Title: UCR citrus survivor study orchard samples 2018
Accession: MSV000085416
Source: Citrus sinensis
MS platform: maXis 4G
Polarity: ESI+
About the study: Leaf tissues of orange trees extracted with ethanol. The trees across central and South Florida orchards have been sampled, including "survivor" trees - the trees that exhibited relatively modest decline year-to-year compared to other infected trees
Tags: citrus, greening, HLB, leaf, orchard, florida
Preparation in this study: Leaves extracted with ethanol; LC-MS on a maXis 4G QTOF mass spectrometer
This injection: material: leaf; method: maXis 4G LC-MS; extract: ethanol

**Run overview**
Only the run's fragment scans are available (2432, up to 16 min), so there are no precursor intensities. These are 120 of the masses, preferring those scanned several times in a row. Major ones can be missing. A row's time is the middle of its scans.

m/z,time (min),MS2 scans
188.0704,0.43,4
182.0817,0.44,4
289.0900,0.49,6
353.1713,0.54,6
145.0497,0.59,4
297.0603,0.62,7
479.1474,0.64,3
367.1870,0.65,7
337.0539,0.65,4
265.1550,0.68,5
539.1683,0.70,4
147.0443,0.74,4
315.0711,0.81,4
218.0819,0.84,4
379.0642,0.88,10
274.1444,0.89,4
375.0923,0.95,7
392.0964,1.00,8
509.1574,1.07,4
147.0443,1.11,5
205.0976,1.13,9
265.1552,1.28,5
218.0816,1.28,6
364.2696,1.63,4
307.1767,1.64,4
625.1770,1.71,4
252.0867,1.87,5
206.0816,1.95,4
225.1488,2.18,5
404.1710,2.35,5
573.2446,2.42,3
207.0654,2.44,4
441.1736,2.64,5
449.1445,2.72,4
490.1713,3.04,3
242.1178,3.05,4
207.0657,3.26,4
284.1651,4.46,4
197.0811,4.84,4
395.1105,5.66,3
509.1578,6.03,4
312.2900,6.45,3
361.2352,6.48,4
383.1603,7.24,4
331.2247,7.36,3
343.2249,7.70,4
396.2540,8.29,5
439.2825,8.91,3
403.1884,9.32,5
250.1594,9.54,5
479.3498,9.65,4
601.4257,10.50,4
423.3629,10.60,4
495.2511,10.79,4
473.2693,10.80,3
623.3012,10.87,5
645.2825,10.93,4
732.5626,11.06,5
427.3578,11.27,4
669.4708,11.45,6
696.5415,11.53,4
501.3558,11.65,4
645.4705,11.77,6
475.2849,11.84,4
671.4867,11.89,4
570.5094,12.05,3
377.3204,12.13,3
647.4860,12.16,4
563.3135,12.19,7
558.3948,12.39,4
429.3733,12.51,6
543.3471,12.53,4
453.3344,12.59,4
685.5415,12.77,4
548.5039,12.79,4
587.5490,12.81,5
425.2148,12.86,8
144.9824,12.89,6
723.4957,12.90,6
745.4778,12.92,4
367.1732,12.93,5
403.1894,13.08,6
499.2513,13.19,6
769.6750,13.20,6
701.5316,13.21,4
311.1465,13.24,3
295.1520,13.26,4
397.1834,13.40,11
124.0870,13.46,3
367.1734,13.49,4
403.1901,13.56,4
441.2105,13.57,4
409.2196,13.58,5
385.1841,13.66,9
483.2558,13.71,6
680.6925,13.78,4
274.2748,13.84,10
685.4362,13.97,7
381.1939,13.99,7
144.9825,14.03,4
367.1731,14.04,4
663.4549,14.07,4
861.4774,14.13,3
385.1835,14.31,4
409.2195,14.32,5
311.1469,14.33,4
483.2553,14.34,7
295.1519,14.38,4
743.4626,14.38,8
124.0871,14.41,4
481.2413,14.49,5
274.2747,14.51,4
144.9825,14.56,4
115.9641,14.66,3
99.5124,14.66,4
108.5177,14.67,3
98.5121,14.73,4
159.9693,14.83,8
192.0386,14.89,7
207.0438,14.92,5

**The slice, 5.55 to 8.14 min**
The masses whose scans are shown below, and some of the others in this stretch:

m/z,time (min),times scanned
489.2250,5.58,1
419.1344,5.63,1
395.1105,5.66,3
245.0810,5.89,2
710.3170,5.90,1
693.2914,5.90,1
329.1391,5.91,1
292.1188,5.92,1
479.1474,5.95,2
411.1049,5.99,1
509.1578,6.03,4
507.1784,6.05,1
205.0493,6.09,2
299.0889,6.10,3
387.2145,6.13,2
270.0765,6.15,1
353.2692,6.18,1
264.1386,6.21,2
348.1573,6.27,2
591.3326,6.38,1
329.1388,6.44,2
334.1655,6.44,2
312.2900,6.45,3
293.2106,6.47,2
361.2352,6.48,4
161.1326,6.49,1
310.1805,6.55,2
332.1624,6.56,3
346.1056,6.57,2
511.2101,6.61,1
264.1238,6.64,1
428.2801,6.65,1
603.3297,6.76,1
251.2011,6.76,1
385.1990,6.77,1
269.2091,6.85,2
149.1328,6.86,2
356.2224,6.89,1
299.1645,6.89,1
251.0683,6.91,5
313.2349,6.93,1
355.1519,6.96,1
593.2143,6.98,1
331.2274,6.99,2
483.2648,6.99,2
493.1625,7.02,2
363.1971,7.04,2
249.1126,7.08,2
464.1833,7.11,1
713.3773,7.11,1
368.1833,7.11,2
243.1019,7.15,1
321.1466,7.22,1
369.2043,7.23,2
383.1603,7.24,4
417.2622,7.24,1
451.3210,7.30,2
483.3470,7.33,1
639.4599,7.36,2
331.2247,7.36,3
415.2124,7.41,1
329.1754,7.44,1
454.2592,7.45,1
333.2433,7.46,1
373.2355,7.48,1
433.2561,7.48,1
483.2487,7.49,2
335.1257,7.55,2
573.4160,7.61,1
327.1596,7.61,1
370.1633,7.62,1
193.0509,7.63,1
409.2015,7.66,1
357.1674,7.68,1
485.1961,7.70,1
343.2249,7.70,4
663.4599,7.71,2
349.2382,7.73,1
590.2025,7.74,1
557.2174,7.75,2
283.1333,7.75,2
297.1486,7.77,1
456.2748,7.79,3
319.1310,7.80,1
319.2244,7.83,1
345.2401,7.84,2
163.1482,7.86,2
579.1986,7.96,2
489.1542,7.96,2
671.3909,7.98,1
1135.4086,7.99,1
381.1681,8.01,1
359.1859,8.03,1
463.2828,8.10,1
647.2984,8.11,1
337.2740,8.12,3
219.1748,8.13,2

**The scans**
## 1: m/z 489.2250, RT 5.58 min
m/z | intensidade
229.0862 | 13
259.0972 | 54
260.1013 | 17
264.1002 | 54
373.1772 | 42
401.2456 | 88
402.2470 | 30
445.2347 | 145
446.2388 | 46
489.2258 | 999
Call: C28H34NaO6+; most likely C28H34O6 as [M+Na]+. No structure assigned.
Peaks:
489.2258 C28H34NaO6+ precursor
445.2347 C27H34NaO4+ (CO2 lost)
401.2456 C26H34NaO2+ (C2O4 lost)
373.1772 C23H26NaO3+
264.1002 C14H16O5+•
259.0972 C15H15O4+
229.0862 C14H13O3+

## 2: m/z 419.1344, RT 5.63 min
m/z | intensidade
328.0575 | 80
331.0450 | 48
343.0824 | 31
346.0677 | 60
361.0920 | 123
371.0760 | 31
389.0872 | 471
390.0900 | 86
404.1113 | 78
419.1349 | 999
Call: [M+H]+ of C21H22O9; a weak lead is 7-Hydroxy-3,3',4',5,6,8-hexamethoxyflavone, COc1ccc(-c2oc3c(OC)c(O)c(OC)c(OC)c3c(=O)c2OC)cc1OC or something close to it. Likely class: Flavonoids.
Peaks:
419.1349 C21H23O9+ precursor
404.1113 C20H20O9+•
389.0872 C19H17O9+ (C2H6 lost)
371.0760 C19H15O8+
361.0920 C18H17O8+ (C3H6O lost)
346.0677 C17H14O8+•
343.0824 C18H15O7+ (C3H8O2 lost)
331.0450 C16H11O8+ (C5H12O lost)
328.0575 C17H12O7+•

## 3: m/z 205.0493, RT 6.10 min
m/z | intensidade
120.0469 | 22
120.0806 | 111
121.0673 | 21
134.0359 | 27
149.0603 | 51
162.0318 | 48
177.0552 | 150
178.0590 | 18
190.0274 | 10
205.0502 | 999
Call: Precursor loses CO to 177.0552.

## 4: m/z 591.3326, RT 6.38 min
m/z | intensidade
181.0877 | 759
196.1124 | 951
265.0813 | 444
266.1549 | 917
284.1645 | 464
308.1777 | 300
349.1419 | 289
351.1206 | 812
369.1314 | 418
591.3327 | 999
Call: Unassigned.

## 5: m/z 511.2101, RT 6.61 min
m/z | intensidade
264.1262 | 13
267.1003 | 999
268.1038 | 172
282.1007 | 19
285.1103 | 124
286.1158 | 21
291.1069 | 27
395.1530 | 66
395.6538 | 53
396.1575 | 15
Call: Ion formula probably C30H32NaO6+.
Peaks:
285.1103 C15H18NaO4+
267.1003 C15H16NaO3+

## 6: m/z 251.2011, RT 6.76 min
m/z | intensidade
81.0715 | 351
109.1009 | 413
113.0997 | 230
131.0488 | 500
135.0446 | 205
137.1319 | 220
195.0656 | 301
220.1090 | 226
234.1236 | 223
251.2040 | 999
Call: By mass alone: 109.1009 C8H13+.

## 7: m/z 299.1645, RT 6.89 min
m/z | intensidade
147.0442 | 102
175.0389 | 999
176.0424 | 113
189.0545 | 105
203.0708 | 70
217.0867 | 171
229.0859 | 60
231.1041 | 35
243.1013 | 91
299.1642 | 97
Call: C19H23O3+; most likely C19H22O3 as [M+H]+. No structure assigned. Likely class: Prenol lipids.
Chance of each structure for C19H22O3 [M+H]+:
ostruthin, CC(C)=CCCC(C)=CCc1cc2ccc(=O)oc2cc1O 27%
8-geranylumbelliferone, CC(C)=CCCC(C)=CCc1c(O)ccc2ccc(=O)oc12 20%
none of these 53%
Peaks:
299.1642 C19H23O3+ precursor
243.1013 C15H15O3+ (C4H8 lost)
229.0859 C14H13O3+ (C5H10 lost)
217.0867 C13H13O3+ (C6H10 lost)
203.0708 C12H11O3+ (C7H12 lost)
189.0545 C11H9O3+
175.0389 C10H7O3+
147.0442 C9H7O2+

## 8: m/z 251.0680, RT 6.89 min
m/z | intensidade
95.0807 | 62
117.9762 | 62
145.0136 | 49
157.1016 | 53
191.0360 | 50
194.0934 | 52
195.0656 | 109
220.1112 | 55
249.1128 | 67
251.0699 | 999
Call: By mass alone: 145.0136 C5H5O5+.

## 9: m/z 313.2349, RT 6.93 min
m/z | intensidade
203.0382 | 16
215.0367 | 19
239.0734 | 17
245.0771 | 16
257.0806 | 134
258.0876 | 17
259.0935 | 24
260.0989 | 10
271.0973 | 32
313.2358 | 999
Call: Ion formula probably C16H34NaO4+. Another ion of the same compound would help confirm this.

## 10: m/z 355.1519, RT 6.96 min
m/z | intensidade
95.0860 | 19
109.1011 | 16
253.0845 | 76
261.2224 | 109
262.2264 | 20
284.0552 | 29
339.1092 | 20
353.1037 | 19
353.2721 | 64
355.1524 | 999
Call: Ion formula probably C19H24NaO5+.

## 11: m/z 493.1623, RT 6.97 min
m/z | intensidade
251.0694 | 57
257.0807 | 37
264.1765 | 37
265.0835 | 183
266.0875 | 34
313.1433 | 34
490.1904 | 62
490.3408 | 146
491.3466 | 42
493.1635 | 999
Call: Ion formula probably C29H26NaO6+. A better scan would help confirm this.

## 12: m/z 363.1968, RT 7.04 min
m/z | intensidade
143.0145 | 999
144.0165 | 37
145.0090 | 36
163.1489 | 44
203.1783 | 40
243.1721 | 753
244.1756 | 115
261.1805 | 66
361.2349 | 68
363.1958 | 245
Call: Ion formula probably C19H32NaO3S+.
Peaks:
363.1958 C19H32NaO3S+ precursor
243.1721 C15H24NaO+
163.1489 C12H19+
143.0145 C4H8NaO2S+

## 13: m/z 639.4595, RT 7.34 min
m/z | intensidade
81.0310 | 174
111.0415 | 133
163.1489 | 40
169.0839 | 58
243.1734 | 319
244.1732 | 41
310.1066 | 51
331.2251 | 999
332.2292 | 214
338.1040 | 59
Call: Ion formula probably C38H64NaO6+.
Peaks:
331.2251 C19H32NaO3+
169.0839 C7H14NaO3+
111.0415 C4H8NaO2+
81.0310 C3H6NaO+

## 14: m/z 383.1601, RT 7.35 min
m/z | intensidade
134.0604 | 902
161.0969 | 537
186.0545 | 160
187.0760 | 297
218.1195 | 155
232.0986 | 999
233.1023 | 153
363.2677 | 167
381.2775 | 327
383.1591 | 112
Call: C21H23N2O5+; most likely C21H22N2O5 as [M+H]+. No structure assigned. A better scan would help confirm this.
Peaks:
383.1591 C21H23N2O5+ precursor
187.0760 C12H11O2+
186.0545 C11H8NO2+
161.0969 C11H13O+
134.0604 C8H8NO+

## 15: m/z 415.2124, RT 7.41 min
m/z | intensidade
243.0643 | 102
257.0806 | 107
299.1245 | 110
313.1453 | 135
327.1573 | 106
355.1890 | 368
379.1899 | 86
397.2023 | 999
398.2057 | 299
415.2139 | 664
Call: Ion formula probably C24H31O6+. Another ion of the same compound would help confirm this.

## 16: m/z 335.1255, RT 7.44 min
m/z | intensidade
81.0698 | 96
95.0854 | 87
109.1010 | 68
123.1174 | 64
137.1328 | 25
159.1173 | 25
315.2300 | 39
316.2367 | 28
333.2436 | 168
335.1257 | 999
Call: C19H20NaO4+; most likely C19H20O4 as [M+Na]+. No structure assigned. Another ion of the same compound would help confirm this.
Peaks:
335.1257 C19H20NaO4+ precursor
159.1173 C12H15+
123.1174 C9H15+
109.1010 C8H13+
95.0854 C7H11+
81.0698 C6H9+

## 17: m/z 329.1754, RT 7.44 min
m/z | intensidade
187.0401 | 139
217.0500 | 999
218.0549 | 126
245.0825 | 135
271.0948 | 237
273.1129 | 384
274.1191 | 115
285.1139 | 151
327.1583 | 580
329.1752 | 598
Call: C20H25O4+; most likely C20H24O4 as [M+H]+. No structure assigned. A better scan would help confirm this.
Chance of each structure for C20H24O4 [M+H]+:
COc1cc2ccc(=O)oc2cc1OCC=C(C)CCC=C(C)C 17%
COc1cc2oc(=O)ccc2cc1OCC=C(C)CCC=C(C)C 13%
COc1ccc2cc(OCC=C(C)CCC=C(C)C)c(=O)oc2c1 4%
none of these 66%
Peaks:
329.1752 C20H25O4+ precursor
273.1129 C16H17O4+ (C4H8 lost)
217.0500 C12H9O4+
187.0401 C11H7O3+

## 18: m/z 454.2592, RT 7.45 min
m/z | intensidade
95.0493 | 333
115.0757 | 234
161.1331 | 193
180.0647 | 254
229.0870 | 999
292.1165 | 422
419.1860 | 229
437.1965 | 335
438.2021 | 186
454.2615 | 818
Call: Ion formula probably C27H36NO5+.

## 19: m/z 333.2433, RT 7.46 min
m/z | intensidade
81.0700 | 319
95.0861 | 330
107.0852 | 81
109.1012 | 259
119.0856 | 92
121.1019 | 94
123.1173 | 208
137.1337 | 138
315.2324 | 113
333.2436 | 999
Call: C21H33O3+; most likely C21H32O3 as [M+H]+. No structure assigned.
Peaks:
333.2436 C21H33O3+ precursor
315.2324 C21H31O2+ (H2O lost)
123.1173 C9H15+
121.1019 C9H13+
119.0856 C9H11+
109.1012 C8H13+
107.0852 C8H11+
95.0861 C7H11+
81.0700 C6H9+

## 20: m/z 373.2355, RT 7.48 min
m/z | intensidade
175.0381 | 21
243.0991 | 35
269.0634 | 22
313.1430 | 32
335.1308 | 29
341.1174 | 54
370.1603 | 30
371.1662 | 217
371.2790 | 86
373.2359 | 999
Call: Ion formula probably C21H34NaO4+.

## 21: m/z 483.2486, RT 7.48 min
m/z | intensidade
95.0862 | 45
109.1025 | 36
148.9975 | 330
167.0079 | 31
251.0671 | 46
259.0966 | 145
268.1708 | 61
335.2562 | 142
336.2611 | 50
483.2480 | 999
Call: [M+Na]+ of C23H41O7P; a weak lead is CCC=CCC=CCC=CCCCCCCCC(=O)OCC(O)COP(=O)(O)OCC or something close to it. Likely class: Glycerophospholipids. A better scan would help confirm this.
Chance of each structure for C23H41O7P [M+Na]+:
CCC=CCC=CCC=CCCCCCCCC(=O)OCC(O)COP(=O)(O)OCC 39%
none of these 61%
Peaks:
483.2480 C23H41NaO7P+ precursor
335.2562 C19H36NaO3+
259.0966 C15H15O4+
167.0079 C2H9NaO5P+
148.9975 C2H7NaO4P+
95.0862 C7H11+

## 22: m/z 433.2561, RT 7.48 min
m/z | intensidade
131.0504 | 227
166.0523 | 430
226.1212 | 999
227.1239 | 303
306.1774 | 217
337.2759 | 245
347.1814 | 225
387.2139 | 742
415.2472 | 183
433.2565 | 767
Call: Ion formula probably C23H38NaO6+.

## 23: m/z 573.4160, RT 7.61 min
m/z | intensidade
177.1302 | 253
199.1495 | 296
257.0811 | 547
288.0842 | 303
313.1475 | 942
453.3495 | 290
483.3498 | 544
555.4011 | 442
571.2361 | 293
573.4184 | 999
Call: Ion formula probably C35H57O6+. A better scan would help confirm this.

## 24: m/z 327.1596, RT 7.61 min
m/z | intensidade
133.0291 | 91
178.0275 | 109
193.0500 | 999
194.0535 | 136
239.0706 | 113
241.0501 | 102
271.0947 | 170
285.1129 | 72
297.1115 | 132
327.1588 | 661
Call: C20H23O4+; most likely C20H22O4 as [M+H]+. No structure assigned. A better scan would help confirm this.
Chance of each structure for C20H22O4 [M+H]+:
Dentatin, C=CC(C)(C)c1c2c(c(OC)c3ccc(=O)oc13)C=CC(C)(C)O2 42%
C=CC(C)(C)c1c(OC)c2c(c3ccc(=O)oc13)OC(C)(C)C=C2 7%
Dipetalin, COc1c2c(c3ccc(=O)oc3c1CC=C(C)C)OC(C)(C)C=C2 4%
none of these 47%
Peaks:
327.1588 C20H23O4+ precursor
297.1115 C18H17O4+ (C2H6 lost)
285.1129 C17H17O4+ (C3H6 lost)
241.0501 C14H9O4+ (C6H14 lost)
239.0706 C15H11O3+ (C5H12O lost)
193.0500 C10H9O4+
133.0291 C8H5O2+

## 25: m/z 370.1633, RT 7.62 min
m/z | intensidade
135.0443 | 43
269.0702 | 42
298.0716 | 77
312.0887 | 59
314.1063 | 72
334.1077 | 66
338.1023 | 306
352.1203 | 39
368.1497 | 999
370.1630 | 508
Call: Ion formula probably C19H25NNaO5+. Another ion of the same compound would help confirm this.

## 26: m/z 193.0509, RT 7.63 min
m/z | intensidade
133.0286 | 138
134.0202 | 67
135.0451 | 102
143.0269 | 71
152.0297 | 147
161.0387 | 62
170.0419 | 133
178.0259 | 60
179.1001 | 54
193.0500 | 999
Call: Precursor loses C2H4O2 to 133.0286.

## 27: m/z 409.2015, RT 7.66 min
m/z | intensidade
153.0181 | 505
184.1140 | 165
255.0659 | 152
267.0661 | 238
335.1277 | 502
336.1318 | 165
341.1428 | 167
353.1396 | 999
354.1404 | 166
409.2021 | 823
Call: [M+H]+ of C25H28O5; a weak lead is Abyssinone V, CC(C)=CCc1cc(C2CC(=O)c3c(O)cc(O)cc3O2)cc(CC=C(C)C)c1O or something close to it.
Chance of each structure for C25H28O5 [M+H]+:
Abyssinone V, CC(C)=CCc1cc(C2CC(=O)c3c(O)cc(O)cc3O2)cc(CC=C(C)C)c1O 36%
CC(C)=CCc1cc(C2CC(=O)c3c(O)cc(O)cc3O2)cc2c1OC(C)(C)CC2 5%
none of these 59%
Peaks:
409.2021 C25H29O5+ precursor
353.1396 C21H21O5+ (C4H8 lost)
335.1277 C21H19O4+ (C4H10O lost)
267.0661 C16H11O4+
255.0659 C15H11O4+
153.0181 C7H5O4+

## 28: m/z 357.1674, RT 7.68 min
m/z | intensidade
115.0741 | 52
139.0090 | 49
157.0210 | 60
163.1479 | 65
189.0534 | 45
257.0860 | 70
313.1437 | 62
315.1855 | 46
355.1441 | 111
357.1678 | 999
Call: Ion formula probably C19H26NaO5+.

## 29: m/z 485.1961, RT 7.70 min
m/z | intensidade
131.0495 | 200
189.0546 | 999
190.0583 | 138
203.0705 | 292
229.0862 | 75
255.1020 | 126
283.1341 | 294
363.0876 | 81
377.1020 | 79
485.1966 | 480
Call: C30H29O6+; most likely C30H28O6 as [M+H]+. No structure assigned. Likely class: Coumarins and derivatives.
Peaks:
485.1966 C30H29O6+ precursor
377.1020 C22H17O6+
363.0876 C21H15O6+
283.1341 C18H19O3+
255.1020 C16H15O3+
229.0862 C14H13O3+
203.0705 C12H11O3+
189.0546 C11H9O3+
131.0495 C9H7O+

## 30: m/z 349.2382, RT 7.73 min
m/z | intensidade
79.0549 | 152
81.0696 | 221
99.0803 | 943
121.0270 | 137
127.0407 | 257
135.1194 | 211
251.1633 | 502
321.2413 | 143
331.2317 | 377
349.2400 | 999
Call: By mass alone: 99.0803 C6H11O+, 81.0696 C6H9+.

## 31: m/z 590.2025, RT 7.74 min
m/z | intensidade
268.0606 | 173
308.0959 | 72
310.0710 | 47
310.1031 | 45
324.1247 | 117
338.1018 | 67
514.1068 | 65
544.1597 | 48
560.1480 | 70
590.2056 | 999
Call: Precursor loses C2H6O to 544.1597.

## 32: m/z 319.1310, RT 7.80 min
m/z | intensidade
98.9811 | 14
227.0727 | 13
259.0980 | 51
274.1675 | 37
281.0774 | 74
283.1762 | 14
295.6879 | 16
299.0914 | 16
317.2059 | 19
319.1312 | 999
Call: Ion formula probably C19H20NaO3+. Another ion of the same compound would help confirm this.

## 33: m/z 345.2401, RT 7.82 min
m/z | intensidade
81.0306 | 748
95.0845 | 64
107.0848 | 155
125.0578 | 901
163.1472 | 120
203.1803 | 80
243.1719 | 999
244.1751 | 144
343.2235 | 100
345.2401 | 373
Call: C20H34NaO3+; most likely C20H34O3 as [M+Na]+. No structure assigned.
Chance of each structure for C20H34O3 [M+Na]+:
CC(C)CC(=O)OC1CC2(C)OC(C)(C)C1CC1C(C)CCC12 11%
CC1=CCC2(C)CCC(O)(C(C)C)C2C(OC(=O)CC(C)C)C1 5%
CCC(C)C(=O)OC(C)(C)C12CC3CC(C1)C(C(C)(C)O)(C3)C2 4%
none of these 80%
Peaks:
345.2401 C20H34NaO3+ precursor
243.1719 C15H24NaO+
203.1803 C15H23+
125.0578 C5H10NaO2+
107.0848 C8H11+
81.0306 C3H6NaO+

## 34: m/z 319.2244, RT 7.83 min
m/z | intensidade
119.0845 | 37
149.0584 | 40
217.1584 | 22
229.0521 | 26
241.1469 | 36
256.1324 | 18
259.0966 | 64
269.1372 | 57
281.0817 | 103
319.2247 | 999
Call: Composition C18H32NaO3+; not identified further. Another ion of the same compound would help confirm this.

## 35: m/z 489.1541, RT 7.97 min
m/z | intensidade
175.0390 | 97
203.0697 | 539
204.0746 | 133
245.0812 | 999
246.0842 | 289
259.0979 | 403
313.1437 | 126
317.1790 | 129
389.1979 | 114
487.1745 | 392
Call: Composition C28H25O8+; not identified further. A better scan would help confirm this.

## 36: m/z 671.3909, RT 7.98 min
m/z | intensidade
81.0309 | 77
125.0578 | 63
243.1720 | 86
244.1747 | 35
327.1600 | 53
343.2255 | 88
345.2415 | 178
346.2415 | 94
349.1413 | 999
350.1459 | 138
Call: Ion formula probably C38H51N6O5+. A better scan would help confirm this.
Peaks:
349.1413 C18H17N6O2+
345.2415 C20H31N3O2+•

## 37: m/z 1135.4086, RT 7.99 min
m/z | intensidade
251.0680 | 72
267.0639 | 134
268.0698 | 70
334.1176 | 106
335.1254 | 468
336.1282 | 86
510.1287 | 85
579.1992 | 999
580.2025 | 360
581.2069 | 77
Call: Composition C66H64NaO16+; not identified further. Another ion of the same compound would help confirm this. Some main peaks are unassigned, so the spectrum may be mixed.

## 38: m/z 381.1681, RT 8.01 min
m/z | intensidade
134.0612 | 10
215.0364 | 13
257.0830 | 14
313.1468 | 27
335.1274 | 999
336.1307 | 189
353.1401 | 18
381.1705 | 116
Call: Composition C21H26NaO5+; not identified further. Another ion of the same compound would help confirm this.

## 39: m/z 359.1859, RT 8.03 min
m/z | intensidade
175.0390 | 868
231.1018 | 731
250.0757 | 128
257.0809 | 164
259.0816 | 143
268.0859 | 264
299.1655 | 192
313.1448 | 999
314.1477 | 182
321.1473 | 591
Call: C21H27O5+; most likely C21H26O5 as [M+H]+. No structure assigned.

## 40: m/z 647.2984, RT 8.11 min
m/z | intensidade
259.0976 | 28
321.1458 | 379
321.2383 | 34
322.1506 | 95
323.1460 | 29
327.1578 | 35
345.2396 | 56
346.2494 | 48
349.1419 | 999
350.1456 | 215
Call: No annotation.

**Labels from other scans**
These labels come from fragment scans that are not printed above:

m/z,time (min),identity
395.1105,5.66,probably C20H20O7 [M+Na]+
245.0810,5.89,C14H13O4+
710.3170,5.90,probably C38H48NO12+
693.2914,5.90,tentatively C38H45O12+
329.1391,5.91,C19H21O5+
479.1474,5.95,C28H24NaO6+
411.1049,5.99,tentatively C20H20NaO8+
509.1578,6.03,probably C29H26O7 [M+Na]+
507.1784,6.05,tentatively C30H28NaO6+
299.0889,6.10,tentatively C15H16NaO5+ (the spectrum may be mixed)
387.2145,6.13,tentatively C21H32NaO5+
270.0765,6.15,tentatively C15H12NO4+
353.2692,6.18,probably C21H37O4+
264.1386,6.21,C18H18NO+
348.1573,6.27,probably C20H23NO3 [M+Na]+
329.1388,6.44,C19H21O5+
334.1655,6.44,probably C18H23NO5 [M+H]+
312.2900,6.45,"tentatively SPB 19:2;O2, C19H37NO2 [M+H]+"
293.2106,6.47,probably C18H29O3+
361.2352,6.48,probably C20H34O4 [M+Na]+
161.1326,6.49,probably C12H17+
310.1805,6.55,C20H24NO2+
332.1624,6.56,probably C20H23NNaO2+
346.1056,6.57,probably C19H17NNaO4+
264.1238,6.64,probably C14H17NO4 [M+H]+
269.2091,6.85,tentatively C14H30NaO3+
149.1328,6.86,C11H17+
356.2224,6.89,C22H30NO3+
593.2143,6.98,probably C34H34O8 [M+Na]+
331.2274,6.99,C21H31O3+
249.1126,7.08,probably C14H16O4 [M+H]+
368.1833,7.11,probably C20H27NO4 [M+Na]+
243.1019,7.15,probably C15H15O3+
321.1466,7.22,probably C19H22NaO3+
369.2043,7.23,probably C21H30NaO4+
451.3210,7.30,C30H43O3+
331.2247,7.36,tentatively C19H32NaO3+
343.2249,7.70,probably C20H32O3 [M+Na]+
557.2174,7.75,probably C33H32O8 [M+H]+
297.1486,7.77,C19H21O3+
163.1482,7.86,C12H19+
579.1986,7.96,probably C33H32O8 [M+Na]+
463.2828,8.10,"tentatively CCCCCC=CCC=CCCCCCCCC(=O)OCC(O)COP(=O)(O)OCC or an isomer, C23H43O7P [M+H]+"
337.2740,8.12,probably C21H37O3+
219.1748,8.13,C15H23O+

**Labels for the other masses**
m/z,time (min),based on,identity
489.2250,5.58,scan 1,probably C28H34O6 [M+Na]+
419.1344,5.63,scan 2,"tentatively 7-Hydroxy-3,3',4',5,6,8-hexamethoxyflavone or an isomer, C21H22O9 [M+H]+"
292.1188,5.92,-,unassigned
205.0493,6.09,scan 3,unassigned
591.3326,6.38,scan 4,unassigned
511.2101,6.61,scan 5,tentatively C30H32NaO6+
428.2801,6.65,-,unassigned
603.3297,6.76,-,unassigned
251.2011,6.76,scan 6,unassigned
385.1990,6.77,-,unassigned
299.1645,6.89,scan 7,probably C19H22O3 [M+H]+
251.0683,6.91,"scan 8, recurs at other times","unassigned (perhaps background, or a peak's tail)"
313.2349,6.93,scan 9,tentatively C16H34NaO4+
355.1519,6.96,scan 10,tentatively C19H24NaO5+
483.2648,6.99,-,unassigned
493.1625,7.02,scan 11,tentatively C29H26NaO6+
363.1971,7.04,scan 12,tentatively C19H32NaO3S+
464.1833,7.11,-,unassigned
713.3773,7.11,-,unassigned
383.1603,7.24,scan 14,probably C21H22N2O5 [M+H]+
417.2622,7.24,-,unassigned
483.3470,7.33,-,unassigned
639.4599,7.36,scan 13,tentatively C38H64NaO6+
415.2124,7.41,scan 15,tentatively C24H31O6+
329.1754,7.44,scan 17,probably C20H24O4 [M+H]+
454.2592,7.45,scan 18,tentatively C27H36NO5+
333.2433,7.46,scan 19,probably C21H32O3 [M+H]+
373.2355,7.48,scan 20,tentatively C21H34NaO4+
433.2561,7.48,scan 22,tentatively C23H38NaO6+
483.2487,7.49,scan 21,"tentatively CCC=CCC=CCC=CCCCCCCCC(=O)OCC(O)COP(=O)(O)OCC or an isomer, C23H41O7P [M+Na]+"
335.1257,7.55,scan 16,probably C19H20O4 [M+Na]+
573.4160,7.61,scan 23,tentatively C35H57O6+
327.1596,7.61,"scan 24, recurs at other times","probably C20H22O4 [M+H]+ (perhaps background, or a peak's tail)"
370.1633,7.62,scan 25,tentatively C19H25NNaO5+
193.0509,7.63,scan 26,unassigned
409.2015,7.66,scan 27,"tentatively Abyssinone V or an isomer, C25H28O5 [M+H]+"
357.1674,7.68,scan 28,tentatively C19H26NaO5+
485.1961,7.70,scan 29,probably C30H28O6 [M+H]+
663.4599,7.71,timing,probably [2M+Na]+ of the molecule that gives 343.2249 (C20H32O3)
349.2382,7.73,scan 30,unassigned
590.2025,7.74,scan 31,unassigned
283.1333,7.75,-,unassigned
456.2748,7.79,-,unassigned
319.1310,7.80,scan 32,tentatively C19H20NaO3+
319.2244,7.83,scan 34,probably C18H32NaO3+
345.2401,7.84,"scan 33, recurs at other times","probably C20H34O3 [M+Na]+ (perhaps background, or a peak's tail)"
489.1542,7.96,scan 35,probably C28H25O8+
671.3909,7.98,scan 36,tentatively C38H51N6O5+
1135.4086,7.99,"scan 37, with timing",probably [2M+Na]+ of the molecule that gives 579.1986 (C33H32O8)
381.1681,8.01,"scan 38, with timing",probably [M+Na]+ of the molecule that gives 359.1859 (C21H26O5)
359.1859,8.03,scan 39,probably C21H26O5 [M+H]+
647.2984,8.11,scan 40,unassigned

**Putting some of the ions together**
- At 7.70 min, 2 masses probably come from one molecule, C20H32O3: 343.2249 [M+Na]+ and 663.4599 [2M+Na]+.
- At 7.96 min, 2 masses probably come from one molecule, C33H32O8: 579.1986 [M+Na]+ and 1135.4086 [2M+Na]+.
- At 8.03 min, 2 masses probably come from one molecule, C21H26O5: 359.1859 [M+H]+ and 381.1681 [M+Na]+.